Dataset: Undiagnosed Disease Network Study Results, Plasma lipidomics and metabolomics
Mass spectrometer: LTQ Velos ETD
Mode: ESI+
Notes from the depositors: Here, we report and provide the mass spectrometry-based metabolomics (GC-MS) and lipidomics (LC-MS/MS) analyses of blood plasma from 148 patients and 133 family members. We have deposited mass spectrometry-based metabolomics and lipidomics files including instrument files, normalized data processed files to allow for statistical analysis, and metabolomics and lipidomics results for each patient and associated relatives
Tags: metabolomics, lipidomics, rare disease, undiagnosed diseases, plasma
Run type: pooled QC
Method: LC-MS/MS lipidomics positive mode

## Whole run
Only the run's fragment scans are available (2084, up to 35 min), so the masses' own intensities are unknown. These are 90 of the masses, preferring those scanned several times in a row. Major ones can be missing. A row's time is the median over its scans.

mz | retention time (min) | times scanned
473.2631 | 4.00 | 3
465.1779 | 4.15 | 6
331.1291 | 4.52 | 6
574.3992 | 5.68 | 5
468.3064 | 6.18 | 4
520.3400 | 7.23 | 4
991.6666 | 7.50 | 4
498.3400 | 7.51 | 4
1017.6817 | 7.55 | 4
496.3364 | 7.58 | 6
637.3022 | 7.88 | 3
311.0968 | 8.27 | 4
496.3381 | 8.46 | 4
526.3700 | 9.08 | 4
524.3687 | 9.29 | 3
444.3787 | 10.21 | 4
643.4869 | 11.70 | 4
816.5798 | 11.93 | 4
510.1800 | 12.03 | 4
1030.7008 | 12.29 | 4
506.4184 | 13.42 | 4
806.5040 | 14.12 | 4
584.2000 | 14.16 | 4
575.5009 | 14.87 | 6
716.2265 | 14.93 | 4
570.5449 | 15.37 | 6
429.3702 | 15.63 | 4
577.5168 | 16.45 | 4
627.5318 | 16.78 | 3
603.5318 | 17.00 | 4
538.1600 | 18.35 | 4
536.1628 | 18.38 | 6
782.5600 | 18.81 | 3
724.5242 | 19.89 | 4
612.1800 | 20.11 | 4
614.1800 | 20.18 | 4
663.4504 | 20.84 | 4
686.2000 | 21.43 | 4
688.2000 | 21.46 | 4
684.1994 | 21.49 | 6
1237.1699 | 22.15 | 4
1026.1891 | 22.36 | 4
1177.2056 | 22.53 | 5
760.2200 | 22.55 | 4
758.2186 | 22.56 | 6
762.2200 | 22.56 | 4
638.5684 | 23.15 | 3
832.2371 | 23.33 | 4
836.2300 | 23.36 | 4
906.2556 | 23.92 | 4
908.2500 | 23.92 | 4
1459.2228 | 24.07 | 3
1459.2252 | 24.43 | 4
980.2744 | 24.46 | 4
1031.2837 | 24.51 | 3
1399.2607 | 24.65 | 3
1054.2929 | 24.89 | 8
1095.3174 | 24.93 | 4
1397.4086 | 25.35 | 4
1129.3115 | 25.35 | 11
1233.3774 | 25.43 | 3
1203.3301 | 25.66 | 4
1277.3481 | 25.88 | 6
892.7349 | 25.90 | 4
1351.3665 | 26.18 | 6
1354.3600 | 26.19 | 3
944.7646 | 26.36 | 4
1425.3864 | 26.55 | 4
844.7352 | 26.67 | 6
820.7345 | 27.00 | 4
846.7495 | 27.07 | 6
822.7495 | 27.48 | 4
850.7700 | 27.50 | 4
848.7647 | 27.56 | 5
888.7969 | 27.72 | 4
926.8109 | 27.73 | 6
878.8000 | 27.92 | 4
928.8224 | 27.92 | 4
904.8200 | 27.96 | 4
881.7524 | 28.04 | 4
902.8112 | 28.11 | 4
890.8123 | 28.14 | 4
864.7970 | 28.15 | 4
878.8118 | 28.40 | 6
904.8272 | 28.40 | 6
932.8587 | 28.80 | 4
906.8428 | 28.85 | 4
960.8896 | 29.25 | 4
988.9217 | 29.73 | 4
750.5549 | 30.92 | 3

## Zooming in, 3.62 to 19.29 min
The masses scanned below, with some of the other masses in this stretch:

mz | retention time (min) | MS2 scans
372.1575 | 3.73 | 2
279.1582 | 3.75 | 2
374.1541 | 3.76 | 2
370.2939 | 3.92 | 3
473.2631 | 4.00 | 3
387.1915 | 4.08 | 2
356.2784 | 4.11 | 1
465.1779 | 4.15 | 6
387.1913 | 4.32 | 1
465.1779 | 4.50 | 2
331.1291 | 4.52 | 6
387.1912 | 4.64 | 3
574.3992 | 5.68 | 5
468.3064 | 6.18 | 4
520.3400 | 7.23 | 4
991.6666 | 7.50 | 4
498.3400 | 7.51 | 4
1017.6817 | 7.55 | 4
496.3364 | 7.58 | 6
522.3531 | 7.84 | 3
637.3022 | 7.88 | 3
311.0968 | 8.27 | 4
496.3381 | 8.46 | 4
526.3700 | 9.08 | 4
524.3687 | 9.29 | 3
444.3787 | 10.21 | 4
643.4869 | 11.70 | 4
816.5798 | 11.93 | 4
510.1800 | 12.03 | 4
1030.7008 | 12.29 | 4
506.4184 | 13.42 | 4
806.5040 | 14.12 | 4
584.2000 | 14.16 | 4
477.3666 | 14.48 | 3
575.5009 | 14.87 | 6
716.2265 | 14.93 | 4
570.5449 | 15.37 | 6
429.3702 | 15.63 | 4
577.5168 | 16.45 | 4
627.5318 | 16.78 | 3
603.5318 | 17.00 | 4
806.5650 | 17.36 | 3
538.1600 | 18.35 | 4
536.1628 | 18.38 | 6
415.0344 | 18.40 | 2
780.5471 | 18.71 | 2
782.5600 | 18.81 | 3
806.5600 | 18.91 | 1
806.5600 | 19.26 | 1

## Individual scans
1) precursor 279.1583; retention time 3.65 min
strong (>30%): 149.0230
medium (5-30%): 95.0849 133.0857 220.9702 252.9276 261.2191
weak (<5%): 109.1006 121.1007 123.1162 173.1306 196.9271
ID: Ion C16H23O4+, likely [M+H]+ of C16H22O4; structure open.
Peak assignments: 95.0849: C7H11+; 109.1006: C8H13+; 123.1162: C9H15+; 149.0230: C8H5O3+

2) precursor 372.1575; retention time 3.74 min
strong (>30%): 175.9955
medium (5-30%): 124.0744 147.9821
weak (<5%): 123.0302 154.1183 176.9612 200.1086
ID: Composition C19H23ClN5O+; not identified further. This scan alone may not settle the call.

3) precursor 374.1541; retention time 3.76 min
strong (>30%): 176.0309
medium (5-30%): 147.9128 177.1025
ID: Ion formula probably C19H23ClN5O+. What was isolated is the M+2 isotope of that ion.

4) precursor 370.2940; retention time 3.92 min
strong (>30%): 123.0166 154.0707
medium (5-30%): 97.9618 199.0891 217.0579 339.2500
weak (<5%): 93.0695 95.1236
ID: Ion formula probably C21H40NO4+. This scan alone may not settle the call. Much of the strong signal is not assigned to this ion.

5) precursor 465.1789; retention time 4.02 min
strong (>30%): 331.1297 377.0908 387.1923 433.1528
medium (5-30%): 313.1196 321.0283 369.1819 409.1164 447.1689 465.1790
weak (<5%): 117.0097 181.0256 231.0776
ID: Losses from the precursor: CH4O to 433.1528, C4H8 to 409.1164. Ranked ion formulas (unconfirmed): C20H35O8P2+ 0.36.

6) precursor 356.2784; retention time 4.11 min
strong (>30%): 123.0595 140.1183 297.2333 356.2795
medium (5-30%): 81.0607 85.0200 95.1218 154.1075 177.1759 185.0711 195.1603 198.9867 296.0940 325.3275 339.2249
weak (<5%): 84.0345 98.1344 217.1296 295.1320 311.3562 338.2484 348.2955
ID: Composition C20H38NO4+; not identified further. This scan alone may not settle the call. Much of the strong signal is not assigned to this ion.

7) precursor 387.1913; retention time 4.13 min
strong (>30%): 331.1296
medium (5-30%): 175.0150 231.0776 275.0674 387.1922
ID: Losses from the precursor: C4H8 to 331.1296. Ranked ion formulas (unconfirmed): C19H32O6P+ 0.55; C24H28NaO3+ 0.09. If right, neutral C19H31O6P, [M+H]+. If C19H32O6P+: assigned product ions: 331.1296 C15H24O6P+, 275.0674 C11H16O6P+, 231.0776 C10H16O4P+, 175.0150 C6H8O4P+. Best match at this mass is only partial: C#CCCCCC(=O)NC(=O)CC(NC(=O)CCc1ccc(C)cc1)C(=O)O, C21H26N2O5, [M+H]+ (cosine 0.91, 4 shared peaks).

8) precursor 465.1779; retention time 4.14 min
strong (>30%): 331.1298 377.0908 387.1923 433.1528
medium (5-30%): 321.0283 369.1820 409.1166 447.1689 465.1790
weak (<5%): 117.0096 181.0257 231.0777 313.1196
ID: Losses from the precursor: CH4O to 433.1528, C4H8 to 409.1166. Ranked ion formulas (unconfirmed): C20H35O8P2+ 0.60. If right, neutral C20H34O8P2, [M+H]+. If C20H35O8P2+: peaks explained: 447.1689 C20H33O7P2+, 433.1528 C19H31O7P2+, 409.1166 C16H27O8P2+, 377.0908 C15H23O7P2+, 369.1820 C19H30O5P+, 321.0283 C11H15O7P2+, 313.1196 C15H22O5P+.

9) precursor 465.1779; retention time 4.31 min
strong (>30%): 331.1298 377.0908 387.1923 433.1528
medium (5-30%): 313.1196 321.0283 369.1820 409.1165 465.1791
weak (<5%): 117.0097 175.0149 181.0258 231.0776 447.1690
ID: Losses from the precursor: CH4O to 433.1528, C4H8 to 409.1165. Ranked ion formulas (unconfirmed): C20H35O8P2+ 0.60. If right, neutral C20H34O8P2, [M+H]+. If C20H35O8P2+: assigned product ions: 447.1690 C20H33O7P2+, 433.1528 C19H31O7P2+, 409.1165 C16H27O8P2+, 377.0908 C15H23O7P2+, 369.1820 C19H30O5P+, 321.0283 C11H15O7P2+, 313.1196 C15H22O5P+, 181.0258 C5H10O5P+.

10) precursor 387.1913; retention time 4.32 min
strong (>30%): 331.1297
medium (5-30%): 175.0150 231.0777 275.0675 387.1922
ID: Losses from the precursor: C4H8 to 331.1297. Ranked ion formulas (unconfirmed): C19H32O6P+ 0.53; C24H28NaO3+ 0.08. If right, neutral C19H31O6P, [M+H]+. If C19H32O6P+: assigned product ions: 331.1297 C15H24O6P+, 275.0675 C11H16O6P+, 231.0777 C10H16O4P+, 175.0150 C6H8O4P+. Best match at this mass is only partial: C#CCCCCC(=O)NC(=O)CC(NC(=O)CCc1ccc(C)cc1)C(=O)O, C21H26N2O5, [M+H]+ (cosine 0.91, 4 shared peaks).

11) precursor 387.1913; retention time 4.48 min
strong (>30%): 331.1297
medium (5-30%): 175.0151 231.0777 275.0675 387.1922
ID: Losses from the precursor: C4H8 to 331.1297. Ranked ion formulas (unconfirmed): C19H32O6P+ 0.50. If right, neutral C19H31O6P, [M+H]+. If C19H32O6P+: assigned ions: 331.1297 C15H24O6P+, 275.0675 C11H16O6P+, 231.0777 C10H16O4P+, 175.0151 C6H8O4P+. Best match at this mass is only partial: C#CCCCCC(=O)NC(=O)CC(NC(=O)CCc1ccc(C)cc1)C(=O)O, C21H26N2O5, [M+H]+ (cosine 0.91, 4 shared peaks).

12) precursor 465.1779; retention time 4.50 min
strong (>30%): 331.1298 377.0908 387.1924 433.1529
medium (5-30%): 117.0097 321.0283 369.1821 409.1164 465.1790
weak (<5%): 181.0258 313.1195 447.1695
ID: Losses from the precursor: CH4O to 433.1529, C4H8 to 409.1164. Ranked ion formulas (unconfirmed): C20H35O8P2+ 0.59. If right, neutral C20H34O8P2, [M+H]+. If C20H35O8P2+: fragments: 447.1695 C20H33O7P2+, 433.1529 C19H31O7P2+, 409.1164 C16H27O8P2+, 377.0908 C15H23O7P2+, 369.1821 C19H30O5P+, 321.0283 C11H15O7P2+, 313.1195 C15H22O5P+, 181.0258 C5H10O5P+.

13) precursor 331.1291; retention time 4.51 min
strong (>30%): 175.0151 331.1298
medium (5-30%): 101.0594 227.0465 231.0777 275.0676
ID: Ion formula probably C15H24O6P+.
Chance of each structure for C15H23O6P [M+H]+: CCCCOP(=O)(OCC1(CO)COC1)Oc1ccccc1 (in silico), p=15%; none of these, p=85%
Peak assignments: 101.0594: C5H9O2+; 175.0151: C6H8O4P+; 227.0465: C10H12O4P+; 231.0777: C10H16O4P+; 275.0676: C11H16O6P+ (C4H8 lost); 331.1298: C15H24O6P+ (precursor)

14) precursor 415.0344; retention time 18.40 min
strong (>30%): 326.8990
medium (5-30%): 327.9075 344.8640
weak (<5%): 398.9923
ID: Likely inorganic or metal-containing ion.

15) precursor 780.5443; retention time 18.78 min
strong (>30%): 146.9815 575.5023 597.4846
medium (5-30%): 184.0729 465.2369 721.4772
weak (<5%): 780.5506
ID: Ion C42H80NNaO8P+, likely [M+Na]+ of C42H80NO8P; structure open.
Peak assignments: 146.9815: C2H5NaO4P+; 465.2369: C23H39NaO6P+; 721.4772: C39H71NaO8P+ (C3H9N lost); 780.5506: C42H80NNaO8P+ (precursor)

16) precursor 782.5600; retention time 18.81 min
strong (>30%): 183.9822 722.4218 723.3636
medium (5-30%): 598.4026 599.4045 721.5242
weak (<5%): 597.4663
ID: Ion formula probably C44H81NO8P+. Much of the strong signal is not assigned to this ion.

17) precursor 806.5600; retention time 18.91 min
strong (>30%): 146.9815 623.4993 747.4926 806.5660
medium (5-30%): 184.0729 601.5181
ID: Likely the lipid PC 36:3 (C44H82NO8P, [M+Na]+).
Peak assignments: 146.9815: C2H5NaO4P+; 747.4926: C41H73NaO8P+ (C3H9N lost); 806.5660: C44H82NNaO8P+ (precursor)

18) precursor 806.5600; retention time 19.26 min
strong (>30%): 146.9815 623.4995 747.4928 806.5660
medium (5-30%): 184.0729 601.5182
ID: Likely the lipid PC 36:3 (C44H82NO8P, [M+Na]+).
Peak assignments: 146.9815: C2H5NaO4P+; 601.5182: C39H69O4+; 747.4928: C41H73NaO8P+ (C3H9N lost); 806.5660: C44H82NNaO8P+ (precursor)

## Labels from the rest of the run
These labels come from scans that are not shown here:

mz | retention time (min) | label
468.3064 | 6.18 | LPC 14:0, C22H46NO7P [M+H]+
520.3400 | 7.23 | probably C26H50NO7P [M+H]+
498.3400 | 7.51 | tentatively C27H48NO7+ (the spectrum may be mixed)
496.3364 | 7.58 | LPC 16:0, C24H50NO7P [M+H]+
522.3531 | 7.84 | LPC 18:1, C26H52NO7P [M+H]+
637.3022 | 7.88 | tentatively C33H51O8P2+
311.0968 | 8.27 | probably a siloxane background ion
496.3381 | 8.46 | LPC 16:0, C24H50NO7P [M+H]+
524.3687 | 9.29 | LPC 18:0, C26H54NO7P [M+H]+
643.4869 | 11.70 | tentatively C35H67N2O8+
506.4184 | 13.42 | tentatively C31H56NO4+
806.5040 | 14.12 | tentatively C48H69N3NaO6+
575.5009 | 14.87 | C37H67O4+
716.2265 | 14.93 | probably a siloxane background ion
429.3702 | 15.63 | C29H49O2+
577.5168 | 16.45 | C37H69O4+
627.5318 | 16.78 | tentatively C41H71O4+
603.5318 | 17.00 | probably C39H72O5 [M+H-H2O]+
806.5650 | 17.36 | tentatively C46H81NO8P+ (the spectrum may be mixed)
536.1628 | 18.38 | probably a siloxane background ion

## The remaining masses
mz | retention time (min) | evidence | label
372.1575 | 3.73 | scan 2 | probably C19H23ClN5O+
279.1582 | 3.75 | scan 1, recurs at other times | probably C16H22O4 [M+H]+ (perhaps background, or a peak's tail)
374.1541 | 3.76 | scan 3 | perhaps an isotope peak of C19H23ClN5O+
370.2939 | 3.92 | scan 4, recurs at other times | tentatively C21H40NO4+ (the spectrum may be mixed) (perhaps background, or a peak's tail)
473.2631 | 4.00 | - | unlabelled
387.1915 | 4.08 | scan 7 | unlabelled
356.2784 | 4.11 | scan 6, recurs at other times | probably C20H38NO4+ (the spectrum may be mixed) (perhaps background, or a peak's tail)
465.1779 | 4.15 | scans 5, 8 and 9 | unlabelled
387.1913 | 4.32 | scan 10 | unlabelled
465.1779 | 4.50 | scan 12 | unlabelled
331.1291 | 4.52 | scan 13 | tentatively C15H24O6P+
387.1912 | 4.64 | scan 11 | unlabelled
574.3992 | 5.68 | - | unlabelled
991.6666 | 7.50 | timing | probably [2M+H]+ of the molecule that gives 496.3364 (LPC 16:0)
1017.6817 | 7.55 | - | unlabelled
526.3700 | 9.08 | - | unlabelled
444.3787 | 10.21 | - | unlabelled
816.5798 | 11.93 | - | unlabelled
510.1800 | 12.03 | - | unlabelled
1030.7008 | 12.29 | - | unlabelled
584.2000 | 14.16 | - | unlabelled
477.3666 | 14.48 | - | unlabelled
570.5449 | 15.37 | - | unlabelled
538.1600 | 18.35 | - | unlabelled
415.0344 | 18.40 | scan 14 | probably an inorganic or metal-containing ion
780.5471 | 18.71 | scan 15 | probably C42H80NO8P [M+Na]+
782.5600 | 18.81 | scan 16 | tentatively C44H81NO8P+ (the spectrum may be mixed)
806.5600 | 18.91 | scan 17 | likely PC 36:3, C44H82NO8P [M+Na]+
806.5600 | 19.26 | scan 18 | likely PC 36:3, C44H82NO8P [M+Na]+

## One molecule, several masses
- At 7.58 min, 2 masses probably come from one molecule, LPC 16:0 (C24H50NO7P): 496.3364 [M+H]+ and 991.6666 [2M+H]+.